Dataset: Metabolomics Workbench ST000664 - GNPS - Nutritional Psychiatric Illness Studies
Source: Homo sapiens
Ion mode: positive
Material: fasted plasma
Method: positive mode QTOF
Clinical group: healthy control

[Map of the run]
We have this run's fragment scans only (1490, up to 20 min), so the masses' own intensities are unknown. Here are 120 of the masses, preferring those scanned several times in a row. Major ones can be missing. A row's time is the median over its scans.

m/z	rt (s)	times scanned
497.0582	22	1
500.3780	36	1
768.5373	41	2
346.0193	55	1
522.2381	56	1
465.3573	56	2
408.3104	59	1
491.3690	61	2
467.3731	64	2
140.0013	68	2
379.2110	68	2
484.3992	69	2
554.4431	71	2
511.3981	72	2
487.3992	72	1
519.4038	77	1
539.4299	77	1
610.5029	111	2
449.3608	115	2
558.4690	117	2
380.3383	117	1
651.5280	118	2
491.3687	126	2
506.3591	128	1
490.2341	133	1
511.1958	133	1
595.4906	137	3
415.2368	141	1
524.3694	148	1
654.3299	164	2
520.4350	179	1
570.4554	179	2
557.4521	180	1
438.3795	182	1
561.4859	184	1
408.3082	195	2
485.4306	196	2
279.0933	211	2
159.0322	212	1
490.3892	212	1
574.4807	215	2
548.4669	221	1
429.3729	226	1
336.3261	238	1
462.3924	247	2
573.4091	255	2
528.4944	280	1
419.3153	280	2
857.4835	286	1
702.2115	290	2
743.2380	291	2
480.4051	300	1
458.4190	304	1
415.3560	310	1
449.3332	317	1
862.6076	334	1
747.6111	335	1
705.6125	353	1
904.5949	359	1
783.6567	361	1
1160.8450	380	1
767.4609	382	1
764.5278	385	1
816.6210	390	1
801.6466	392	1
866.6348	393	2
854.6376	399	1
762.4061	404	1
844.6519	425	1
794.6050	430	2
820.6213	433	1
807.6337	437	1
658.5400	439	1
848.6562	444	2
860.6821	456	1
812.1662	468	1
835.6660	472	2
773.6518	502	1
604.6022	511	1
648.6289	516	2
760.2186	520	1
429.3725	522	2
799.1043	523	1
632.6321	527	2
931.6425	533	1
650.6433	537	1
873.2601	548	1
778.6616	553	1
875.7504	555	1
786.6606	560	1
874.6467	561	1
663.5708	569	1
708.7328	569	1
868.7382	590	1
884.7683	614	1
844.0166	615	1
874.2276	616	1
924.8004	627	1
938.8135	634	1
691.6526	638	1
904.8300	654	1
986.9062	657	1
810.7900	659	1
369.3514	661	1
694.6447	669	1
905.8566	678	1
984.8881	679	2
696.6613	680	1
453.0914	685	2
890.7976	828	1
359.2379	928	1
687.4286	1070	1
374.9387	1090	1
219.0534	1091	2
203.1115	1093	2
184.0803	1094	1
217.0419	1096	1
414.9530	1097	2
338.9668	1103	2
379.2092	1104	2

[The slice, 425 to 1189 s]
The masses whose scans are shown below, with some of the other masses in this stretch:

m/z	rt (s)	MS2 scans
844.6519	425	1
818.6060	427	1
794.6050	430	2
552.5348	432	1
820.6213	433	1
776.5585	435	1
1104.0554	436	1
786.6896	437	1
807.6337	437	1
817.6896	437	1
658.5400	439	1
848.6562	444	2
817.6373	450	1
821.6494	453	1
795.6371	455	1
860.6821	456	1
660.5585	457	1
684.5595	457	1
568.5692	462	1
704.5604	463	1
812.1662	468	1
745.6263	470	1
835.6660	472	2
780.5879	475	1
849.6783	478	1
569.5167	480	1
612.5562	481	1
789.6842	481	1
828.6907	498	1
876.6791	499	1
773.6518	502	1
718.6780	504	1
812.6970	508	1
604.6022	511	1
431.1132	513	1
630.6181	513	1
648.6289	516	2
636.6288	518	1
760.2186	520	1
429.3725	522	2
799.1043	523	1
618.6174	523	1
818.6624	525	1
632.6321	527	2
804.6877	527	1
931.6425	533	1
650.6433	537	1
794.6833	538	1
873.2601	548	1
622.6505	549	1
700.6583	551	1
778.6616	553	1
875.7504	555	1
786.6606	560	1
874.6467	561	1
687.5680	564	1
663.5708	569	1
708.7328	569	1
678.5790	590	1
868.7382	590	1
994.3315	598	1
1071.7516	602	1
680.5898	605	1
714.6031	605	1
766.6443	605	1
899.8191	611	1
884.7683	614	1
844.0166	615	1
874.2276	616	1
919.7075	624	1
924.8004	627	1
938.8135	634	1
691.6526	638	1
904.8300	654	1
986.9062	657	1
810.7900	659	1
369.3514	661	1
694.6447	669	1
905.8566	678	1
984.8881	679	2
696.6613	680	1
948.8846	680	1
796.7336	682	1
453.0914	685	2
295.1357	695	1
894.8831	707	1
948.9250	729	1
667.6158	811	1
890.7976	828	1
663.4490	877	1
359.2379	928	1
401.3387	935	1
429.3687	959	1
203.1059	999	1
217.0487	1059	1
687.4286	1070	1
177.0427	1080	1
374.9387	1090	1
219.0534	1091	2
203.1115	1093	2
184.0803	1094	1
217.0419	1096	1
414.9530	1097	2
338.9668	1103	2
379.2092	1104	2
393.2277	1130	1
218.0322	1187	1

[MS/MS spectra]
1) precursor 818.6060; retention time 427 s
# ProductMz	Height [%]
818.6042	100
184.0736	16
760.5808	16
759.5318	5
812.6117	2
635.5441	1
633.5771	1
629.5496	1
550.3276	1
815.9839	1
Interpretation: Likely the lipid PC O-40:7 (C48H84NO7P, [M+H]+). Confidence 0.83.
Fragment ions:
- 184.0736 C5H15NO4P+
- 550.3276 C30H49NO6P+
- 629.5496 C41H73O4+
- 759.5318 C45H76O7P+ loss of C3H9N
- 760.5808 C46H81O6P+•
- 818.6042 C48H85NO7P+ precursor

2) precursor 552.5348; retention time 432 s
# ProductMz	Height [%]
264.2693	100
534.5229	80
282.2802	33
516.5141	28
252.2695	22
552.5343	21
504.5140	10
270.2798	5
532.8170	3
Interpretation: ceramide; Cer 18:1;O2/17:0; C35H69NO3; [M+H]+. Double-bond positions are not determined.
Fragment ions:
- 252.2695 C17H34N+
- 264.2693 C18H34N+
- 270.2798 C17H36NO+
- 282.2802 C18H36NO+
- 504.5140 C34H66NO+ loss of CH4O2
- 516.5141 C35H66NO+ loss of 2 H2O
- 534.5229 C35H68NO2+ loss of H2O
- 552.5343 C35H70NO3+ precursor

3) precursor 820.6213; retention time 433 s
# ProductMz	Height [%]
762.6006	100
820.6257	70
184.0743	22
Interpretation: The ion is C48H87NO7P+. This scan alone may not settle the call. Much of the strong signal is not assigned to this ion.

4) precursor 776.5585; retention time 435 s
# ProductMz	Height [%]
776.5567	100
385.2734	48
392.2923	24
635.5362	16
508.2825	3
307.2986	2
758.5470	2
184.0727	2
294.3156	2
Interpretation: Tentatively the lipid PE O-40:7 (C45H78NO7P, [M+H]+). Confidence 0.51.
Fragment ions:
- 307.2986 C21H39O+
- 392.2923 C20H43NO4P+
- 508.2825 C27H43NO6P+
- 776.5567 C45H79NO7P+ precursor

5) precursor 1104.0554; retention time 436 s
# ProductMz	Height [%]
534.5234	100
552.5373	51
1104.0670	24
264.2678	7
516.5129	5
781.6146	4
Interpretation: Appears at about the same time as scan 2, and together they fit one molecule, C35H69NO3, as [M+H]+ there and [2M+H]+ here. That would make the ion C70H139N2O6+.

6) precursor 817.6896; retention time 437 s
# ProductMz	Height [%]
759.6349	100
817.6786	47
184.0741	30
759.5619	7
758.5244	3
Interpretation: Best ion formula, uncertain: C47H95NO7P+. The selected precursor is its M+1 isotope peak.

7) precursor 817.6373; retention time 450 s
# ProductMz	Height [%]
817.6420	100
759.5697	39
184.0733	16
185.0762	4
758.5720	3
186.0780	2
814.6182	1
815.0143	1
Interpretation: Best ion formula, uncertain: C45H90N2O8P+.
Fragment ions:
- 184.0733 C5H15NO4P+
- 758.5720 C42H81NO8P+ loss of C3H9N
- 759.5697 C41H80N2O8P+ loss of C4H10
- 817.6420 C45H90N2O8P+ precursor

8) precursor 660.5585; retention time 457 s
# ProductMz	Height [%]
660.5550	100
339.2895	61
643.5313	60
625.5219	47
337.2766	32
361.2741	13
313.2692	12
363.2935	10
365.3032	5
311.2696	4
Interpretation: The ion is C41H74NO5+. Confidence 1.00.
Fragment ions:
- 339.2895 C21H39O3+
- 361.2741 C23H37O3+
- 363.2935 C26H37N+•
- 625.5219 C41H69O4+ loss of H2O + NH3
- 643.5313 C41H71O5+ loss of NH3
- 660.5550 C41H74NO5+ precursor

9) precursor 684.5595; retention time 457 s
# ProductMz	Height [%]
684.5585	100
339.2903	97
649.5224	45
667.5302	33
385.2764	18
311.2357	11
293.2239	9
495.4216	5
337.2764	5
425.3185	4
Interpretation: Ion C43H74NO5+, likely [M+NH4]+ of C43H70O5; structure open. Confidence 0.96.
Fragment ions:
- 311.2357 C22H31O+
- 339.2903 C21H39O3+
- 385.2764 C25H37O3+
- 495.4216 C34H55O2+
- 649.5224 C43H69O4+ loss of H2O + NH3
- 667.5302 C43H71O5+ loss of NH3
- 684.5585 C43H74NO5+ precursor

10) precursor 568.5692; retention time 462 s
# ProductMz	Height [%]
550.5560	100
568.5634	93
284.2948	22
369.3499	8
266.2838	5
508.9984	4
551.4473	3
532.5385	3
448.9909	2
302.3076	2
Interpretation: No formula scored well. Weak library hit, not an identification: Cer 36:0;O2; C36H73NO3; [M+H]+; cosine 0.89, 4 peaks.

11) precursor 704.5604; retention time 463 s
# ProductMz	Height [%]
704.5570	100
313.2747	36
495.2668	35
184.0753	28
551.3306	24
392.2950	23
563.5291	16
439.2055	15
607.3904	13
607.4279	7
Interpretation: ether phosphatidylcholine; PC O-31:1; C39H78NO7P; [M+H]+.
Fragment ions:
- 184.0753 C12H10NO+
- 313.2747 C19H37O3+
- 392.2950 C20H43NO4P+
- 704.5570 C39H79NO7P+ precursor

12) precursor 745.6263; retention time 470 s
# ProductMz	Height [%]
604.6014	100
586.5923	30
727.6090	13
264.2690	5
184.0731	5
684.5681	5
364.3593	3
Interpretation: The ion is C42H86N2O6P+. Confidence 1.00. Class: Organic phosphoric acids and derivatives.
Fragment ions:
- 184.0731 C5H15NO4P+
- 264.2690 C18H34N+
- 586.5923 C40H76NO+
- 604.6014 C40H78NO2+
- 684.5681 C40H79NO5P+ loss of C2H7NO
- 727.6090 C42H84N2O5P+ loss of H2O

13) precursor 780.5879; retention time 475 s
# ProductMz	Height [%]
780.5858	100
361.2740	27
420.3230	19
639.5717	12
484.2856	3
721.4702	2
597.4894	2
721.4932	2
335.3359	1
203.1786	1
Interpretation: Level 3: C45H82NO7P | [M+H]+ | PE O-40:5 or isomer. Only the total of carbons and double bonds is known.
Fragment ions:
- 203.1786 C15H23+
- 361.2740 C23H37O3+
- 420.3230 C22H47NO4P+
- 484.2856 C25H43NO6P+
- 639.5717 C43H75O3+
- 780.5858 C45H83NO7P+ precursor

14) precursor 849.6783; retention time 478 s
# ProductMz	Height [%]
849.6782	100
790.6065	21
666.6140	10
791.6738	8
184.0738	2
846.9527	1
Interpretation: [M+Na]+ of SM 43:2;O2, C48H95N2O6P. Confidence 0.97.
Fragment ions:
- 790.6065 C45H86NNaO6P+ loss of C3H9N
- 791.6738 C46H93N2NaO4P+ loss of C2H2O2
- 849.6782 C48H95N2NaO6P+ precursor

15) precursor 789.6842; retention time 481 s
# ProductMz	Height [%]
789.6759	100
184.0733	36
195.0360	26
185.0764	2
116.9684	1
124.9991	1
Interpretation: sphingomyelin; SM 40:0;O2; C45H93N2O6P; [M+H]+.
Fragment ions:
- 184.0733 C5H15NO4P+

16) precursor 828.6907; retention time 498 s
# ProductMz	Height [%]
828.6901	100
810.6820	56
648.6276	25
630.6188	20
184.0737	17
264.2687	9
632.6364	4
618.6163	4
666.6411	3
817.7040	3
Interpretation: Tentative: HexCer 42:1;O3 (C48H93NO9, [M+H]+).
Fragment ions:
- 264.2687 C18H34N+
- 618.6163 C41H80NO2+
- 630.6188 C42H80NO2+
- 648.6276 C42H82NO3+
- 810.6820 C48H92NO8+ loss of H2O
- 828.6901 C48H94NO9+ precursor

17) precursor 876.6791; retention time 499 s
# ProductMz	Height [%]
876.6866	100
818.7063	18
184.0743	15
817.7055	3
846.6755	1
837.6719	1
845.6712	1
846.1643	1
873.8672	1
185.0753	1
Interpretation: ether phosphatidylcholine; PC O-44:6; C52H94NO7P; [M+H]+.
Fragment ions:
- 184.0743 C5H15NO4P+
- 837.6719 C50H94O7P+ loss of C2HN
- 846.6755 C51H93NO6P+ loss of CH2O
- 876.6866 C52H95NO7P+ precursor

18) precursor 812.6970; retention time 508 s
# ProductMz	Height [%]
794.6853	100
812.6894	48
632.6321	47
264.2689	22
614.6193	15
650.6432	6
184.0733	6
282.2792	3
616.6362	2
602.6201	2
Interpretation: The ion is C48H94NO8+. Confidence 1.00.
Fragment ions:
- 264.2689 C18H34N+
- 632.6321 C42H82NO2+
- 650.6432 C42H84NO3+
- 794.6853 C48H92NO7+ loss of H2O

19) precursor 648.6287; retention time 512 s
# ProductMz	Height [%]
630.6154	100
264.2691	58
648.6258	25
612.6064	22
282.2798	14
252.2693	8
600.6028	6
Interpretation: ceramide; Cer 18:1;O2/24:1; C42H81NO3; [M+H]+. Double-bond positions are not determined.
Fragment ions:
- 252.2693 C17H34N+
- 264.2691 C18H34N+
- 282.2798 C18H36NO+
- 612.6064 C42H78NO+ loss of 2 H2O
- 648.6258 C42H82NO3+ precursor

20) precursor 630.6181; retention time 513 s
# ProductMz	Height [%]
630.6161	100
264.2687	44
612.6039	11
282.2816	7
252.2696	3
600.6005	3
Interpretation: Elutes with scan 19, and together they fit one molecule, C42H81NO3, as [M+H]+ there and [M+H-H2O]+ here. So this ion is probably C42H80NO2+.
Fragment ions:
- 252.2696 C17H34N+
- 264.2687 C18H34N+
- 282.2816 C18H36NO+

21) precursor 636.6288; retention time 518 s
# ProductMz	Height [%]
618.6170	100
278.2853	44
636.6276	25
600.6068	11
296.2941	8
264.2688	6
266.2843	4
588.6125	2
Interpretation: Ion C41H82NO3+, likely [M+H]+ of C41H81NO3; structure open. Confidence 0.99.
Fragment ions:
- 264.2688 C18H34N+
- 266.2843 C18H36N+
- 278.2853 C19H36N+
- 296.2941 C19H38NO+
- 600.6068 C41H78NO+ loss of 2 H2O
- 618.6170 C41H80NO2+ loss of H2O
- 636.6276 C41H82NO3+ precursor

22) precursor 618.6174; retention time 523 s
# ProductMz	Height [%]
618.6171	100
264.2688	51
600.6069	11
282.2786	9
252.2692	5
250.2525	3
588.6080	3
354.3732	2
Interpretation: Appears at about the same time as scan 21, and together they fit one molecule, C41H81NO3, as [M+H]+ there and [M+H-H2O]+ here. ceramide; Cer 18:1;O2/23:0; C41H81NO3; [M+H-H2O]+.
Fragment ions:
- 250.2525 C17H32N+
- 252.2692 C17H34N+
- 264.2688 C18H34N+
- 282.2786 C18H36NO+
- 588.6080 C40H78NO+ loss of CH2O
- 600.6069 C41H78NO+ loss of H2O
- 618.6171 C41H80NO2+ precursor

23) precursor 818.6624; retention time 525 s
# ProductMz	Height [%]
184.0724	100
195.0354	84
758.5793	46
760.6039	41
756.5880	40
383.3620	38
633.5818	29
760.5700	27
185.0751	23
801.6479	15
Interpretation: Lipid: PC 38:0 (C46H92NO8P, [M+H]+). Only the total of carbons and double bonds is known.
Fragment ions:
- 633.5818 C41H77O4+
- 756.5880 C43H83NO7P+

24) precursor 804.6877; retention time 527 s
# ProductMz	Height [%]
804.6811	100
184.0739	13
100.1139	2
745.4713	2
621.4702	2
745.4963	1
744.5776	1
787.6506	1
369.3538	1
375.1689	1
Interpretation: Best ion formula, uncertain: C46H95NO7P+. Confidence 0.59.
Fragment ions:
- 184.0739 C5H15NO4P+
- 369.3538 C27H45+
- 804.6811 C46H95NO7P+ precursor

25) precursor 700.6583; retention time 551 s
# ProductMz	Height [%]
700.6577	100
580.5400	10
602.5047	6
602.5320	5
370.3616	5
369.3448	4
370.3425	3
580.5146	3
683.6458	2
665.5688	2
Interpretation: The ion is C44H87NNaO3+. This ion alone may not settle the call.

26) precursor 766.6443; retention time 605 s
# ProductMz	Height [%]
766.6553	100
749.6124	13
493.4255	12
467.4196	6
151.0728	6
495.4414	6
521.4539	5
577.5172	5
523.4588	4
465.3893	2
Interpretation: No formula scored well. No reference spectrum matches.

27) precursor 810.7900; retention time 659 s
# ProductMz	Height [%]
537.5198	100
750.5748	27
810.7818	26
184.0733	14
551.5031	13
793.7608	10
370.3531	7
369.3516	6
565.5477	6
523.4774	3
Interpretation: The ion is C51H104NO5+. This scan alone may not settle the call.

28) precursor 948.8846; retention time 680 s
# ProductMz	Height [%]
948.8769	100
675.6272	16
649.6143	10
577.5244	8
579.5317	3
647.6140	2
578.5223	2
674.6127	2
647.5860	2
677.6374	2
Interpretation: Best ion formula, uncertain: C60H116NO6+.

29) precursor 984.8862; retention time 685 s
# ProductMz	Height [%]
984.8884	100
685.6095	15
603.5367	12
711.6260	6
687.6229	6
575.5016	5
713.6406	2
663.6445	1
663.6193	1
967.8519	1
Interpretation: No formula scored well. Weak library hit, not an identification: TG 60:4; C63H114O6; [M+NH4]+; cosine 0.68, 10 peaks.

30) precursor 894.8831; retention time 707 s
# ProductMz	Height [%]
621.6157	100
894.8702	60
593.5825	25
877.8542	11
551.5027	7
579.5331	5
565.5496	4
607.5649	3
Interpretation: No formula scored well. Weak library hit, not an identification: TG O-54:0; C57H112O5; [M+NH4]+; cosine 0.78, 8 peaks.

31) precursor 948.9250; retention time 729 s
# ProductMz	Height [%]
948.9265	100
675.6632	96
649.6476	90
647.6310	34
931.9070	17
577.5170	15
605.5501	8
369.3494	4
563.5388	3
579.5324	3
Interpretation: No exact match. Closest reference: TG O-52:1 ([M+NH4]+ 864.8379), shifted by +84.0939 (+C6H12). (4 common, 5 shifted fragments) That gives C61H118O5 ([M+NH4]+). Treat the relationship as a lead only.
Fragment ions:
- 563.5388 C37H71O3+
- 675.6632 C45H87O3+
- 931.9070 C61H119O5+ loss of NH3
- 948.9265 C61H122NO5+ precursor

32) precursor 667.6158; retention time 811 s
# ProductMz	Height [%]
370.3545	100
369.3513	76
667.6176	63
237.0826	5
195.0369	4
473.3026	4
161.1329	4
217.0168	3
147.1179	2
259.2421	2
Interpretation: Candidate ion formulas, none certain: C44H79N2O2+ 0.09. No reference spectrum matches.

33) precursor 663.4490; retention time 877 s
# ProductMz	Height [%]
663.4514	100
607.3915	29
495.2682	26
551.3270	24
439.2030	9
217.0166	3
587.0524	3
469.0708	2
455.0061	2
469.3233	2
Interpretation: [M+H]+ of C42H63O4P, probably Tris(2,4-di-tert-butylphenyl)phosphate, CC(C)(C)c1ccc(OP(=O)(Oc2ccc(C(C)(C)C)cc2C(C)(C)C)Oc2ccc(C(C)(C)C)cc2C(C)(C)C)c(C(C)(C)C)c1. Confidence 0.77. Class: Organic phosphoric acids and derivatives.
Structure candidates for C42H63O4P [M+H]+, most likely first:
- Tris(2,4-di-tert-butylphenyl)phosphate, CC(C)(C)c1ccc(OP(=O)(Oc2ccc(C(C)(C)C)cc2C(C)(C)C)Oc2ccc(C(C)(C)C)cc2C(C)(C)C)c(C(C)(C)C)c1: 77%
- tris(3,5-ditert-butylphenyl) phosphate, CC(C)(C)c1cc(OP(=O)(Oc2cc(C(C)(C)C)cc(C(C)(C)C)c2)Oc2cc(C(C)(C)C)cc(C(C)(C)C)c2)cc(C(C)(C)C)c1: 4%
- other: 19%
Fragment ions:
- 439.2030 C26H32O4P+
- 495.2682 C30H40O4P+
- 551.3270 C34H48O4P+
- 607.3915 C38H56O4P+ loss of C4H8
- 663.4514 C42H64O4P+ precursor

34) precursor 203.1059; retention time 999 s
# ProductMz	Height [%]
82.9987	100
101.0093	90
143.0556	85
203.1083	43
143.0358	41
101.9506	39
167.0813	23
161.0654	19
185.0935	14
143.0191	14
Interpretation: Best ion formula, uncertain: C13H15O2+. The call may need more than this one scan. Much of the strong signal is not assigned to this ion.

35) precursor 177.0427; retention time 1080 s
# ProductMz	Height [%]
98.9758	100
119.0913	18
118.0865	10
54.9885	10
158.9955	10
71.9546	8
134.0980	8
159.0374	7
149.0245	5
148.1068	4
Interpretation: Likely metal adduct ion. Confidence 0.84.

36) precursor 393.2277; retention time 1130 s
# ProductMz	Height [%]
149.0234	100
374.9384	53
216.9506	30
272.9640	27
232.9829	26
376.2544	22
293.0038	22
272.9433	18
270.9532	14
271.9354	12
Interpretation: Best ion formula, uncertain: C22H33O6+.

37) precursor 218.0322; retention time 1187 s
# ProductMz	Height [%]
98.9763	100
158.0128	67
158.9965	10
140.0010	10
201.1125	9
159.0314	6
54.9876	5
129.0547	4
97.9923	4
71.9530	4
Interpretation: Probably not a sample metabolite as such: calcium adduct ion, CaC6H12NO5+. Confidence 0.62.

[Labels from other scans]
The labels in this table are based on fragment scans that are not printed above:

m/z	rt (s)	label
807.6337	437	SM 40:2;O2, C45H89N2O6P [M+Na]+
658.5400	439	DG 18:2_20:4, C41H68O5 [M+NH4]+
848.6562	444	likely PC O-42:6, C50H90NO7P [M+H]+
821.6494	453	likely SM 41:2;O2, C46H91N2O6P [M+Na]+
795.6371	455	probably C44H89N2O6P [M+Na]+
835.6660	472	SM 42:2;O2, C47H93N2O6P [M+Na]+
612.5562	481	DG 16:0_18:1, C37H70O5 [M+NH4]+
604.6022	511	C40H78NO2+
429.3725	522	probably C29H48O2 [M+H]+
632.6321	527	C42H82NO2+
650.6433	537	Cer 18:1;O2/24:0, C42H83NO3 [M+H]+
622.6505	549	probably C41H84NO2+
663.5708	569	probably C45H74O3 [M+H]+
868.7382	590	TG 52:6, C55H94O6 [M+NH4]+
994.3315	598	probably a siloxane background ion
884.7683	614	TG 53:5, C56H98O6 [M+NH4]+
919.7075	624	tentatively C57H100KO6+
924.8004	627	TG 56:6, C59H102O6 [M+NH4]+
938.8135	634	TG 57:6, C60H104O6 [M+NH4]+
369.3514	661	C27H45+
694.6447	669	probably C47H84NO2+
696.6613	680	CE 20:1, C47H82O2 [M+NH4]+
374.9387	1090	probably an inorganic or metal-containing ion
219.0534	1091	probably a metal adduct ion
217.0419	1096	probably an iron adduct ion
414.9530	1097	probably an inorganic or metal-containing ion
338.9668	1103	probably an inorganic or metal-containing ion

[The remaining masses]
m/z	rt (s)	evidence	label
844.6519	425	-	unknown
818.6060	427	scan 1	likely PC O-40:7, C48H84NO7P [M+H]+
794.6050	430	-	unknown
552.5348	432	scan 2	Cer 18:1;O2/17:0, C35H69NO3 [M+H]+
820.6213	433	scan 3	probably C48H87NO7P+ (the spectrum may be mixed)
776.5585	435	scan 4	tentatively PE O-40:7, C45H78NO7P [M+H]+
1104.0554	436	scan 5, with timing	probably [2M+H]+ of the molecule that gives 552.5348 (Cer 18:1;O2/17:0)
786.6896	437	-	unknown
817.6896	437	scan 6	perhaps an isotope peak of C47H95NO7P+
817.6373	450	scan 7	tentatively C45H90N2O8P+
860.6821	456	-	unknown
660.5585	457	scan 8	C41H74NO5+
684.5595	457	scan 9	probably C43H70O5 [M+NH4]+
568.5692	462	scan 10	unknown
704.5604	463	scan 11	PC O-31:1, C39H78NO7P [M+H]+
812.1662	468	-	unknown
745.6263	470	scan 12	C42H86N2O6P+
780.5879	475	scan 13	tentatively PE O-40:5 or an isomer, C45H82NO7P [M+H]+
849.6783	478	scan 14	SM 43:2;O2, C48H95N2O6P [M+Na]+
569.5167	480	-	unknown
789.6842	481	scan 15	SM 40:0;O2, C45H93N2O6P [M+H]+
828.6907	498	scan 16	tentatively HexCer 42:1;O3 or an isomer, C48H93NO9 [M+H]+
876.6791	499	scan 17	PC O-44:6, C52H94NO7P [M+H]+
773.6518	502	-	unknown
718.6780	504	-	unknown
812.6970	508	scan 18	C48H94NO8+
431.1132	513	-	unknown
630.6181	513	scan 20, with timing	probably [M+H-H2O]+ of the molecule that gives 648.6289 (Cer 18:1;O2/24:1)
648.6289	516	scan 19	Cer 18:1;O2/24:1, C42H81NO3 [M+H]+
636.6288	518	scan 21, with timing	probably [M+H]+ of the molecule that gives 618.6174 (Cer 18:1;O2/23:0)
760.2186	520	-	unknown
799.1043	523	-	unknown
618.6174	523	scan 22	Cer 18:1;O2/23:0, C41H81NO3 [M+H-H2O]+
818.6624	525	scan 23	PC 38:0, C46H92NO8P [M+H]+
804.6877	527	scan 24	tentatively C46H95NO7P+
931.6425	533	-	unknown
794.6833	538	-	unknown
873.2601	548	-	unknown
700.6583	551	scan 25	probably C44H87NNaO3+
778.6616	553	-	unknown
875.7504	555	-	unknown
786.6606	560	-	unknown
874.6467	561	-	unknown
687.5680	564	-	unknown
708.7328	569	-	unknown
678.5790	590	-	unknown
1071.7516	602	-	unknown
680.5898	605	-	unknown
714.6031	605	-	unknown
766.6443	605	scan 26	unknown
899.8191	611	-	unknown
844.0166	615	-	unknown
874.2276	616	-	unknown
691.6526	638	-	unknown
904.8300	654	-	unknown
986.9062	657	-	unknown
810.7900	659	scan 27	probably C51H104NO5+
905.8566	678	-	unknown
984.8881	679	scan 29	unknown
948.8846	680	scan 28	perhaps an isotope peak of C60H116NO6+
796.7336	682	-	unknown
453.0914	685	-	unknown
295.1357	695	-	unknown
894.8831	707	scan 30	unknown
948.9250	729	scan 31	probably C61H118O5 [M+NH4]+
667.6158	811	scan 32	unknown
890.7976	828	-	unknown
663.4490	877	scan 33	likely Tris(2,4-di-tert-butylphenyl)phosphate, C42H63O4P [M+H]+, usually a lab contaminant
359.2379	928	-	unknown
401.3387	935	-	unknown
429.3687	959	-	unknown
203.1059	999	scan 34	tentatively C13H15O2+ (the spectrum may be mixed)
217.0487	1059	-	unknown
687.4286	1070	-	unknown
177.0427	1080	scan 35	probably a metal adduct ion
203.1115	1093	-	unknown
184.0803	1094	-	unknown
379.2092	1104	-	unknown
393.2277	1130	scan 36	tentatively C22H33O6+
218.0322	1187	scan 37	probably a calcium adduct ion

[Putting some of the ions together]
- At 432 s, 2 masses probably come from one molecule, Cer 18:1;O2/17:0 (C35H69NO3): 552.5348 [M+H]+ and 1104.0554 [2M+H]+.
- At 516 s, 2 masses probably come from one molecule, Cer 18:1;O2/24:1 (C42H81NO3): 648.6289 [M+H]+ and 630.6181 [M+H-H2O]+.
- At 523 s, 2 masses probably come from one molecule, Cer 18:1;O2/23:0 (C41H81NO3): 618.6174 [M+H-H2O]+ and 636.6288 [M+H]+.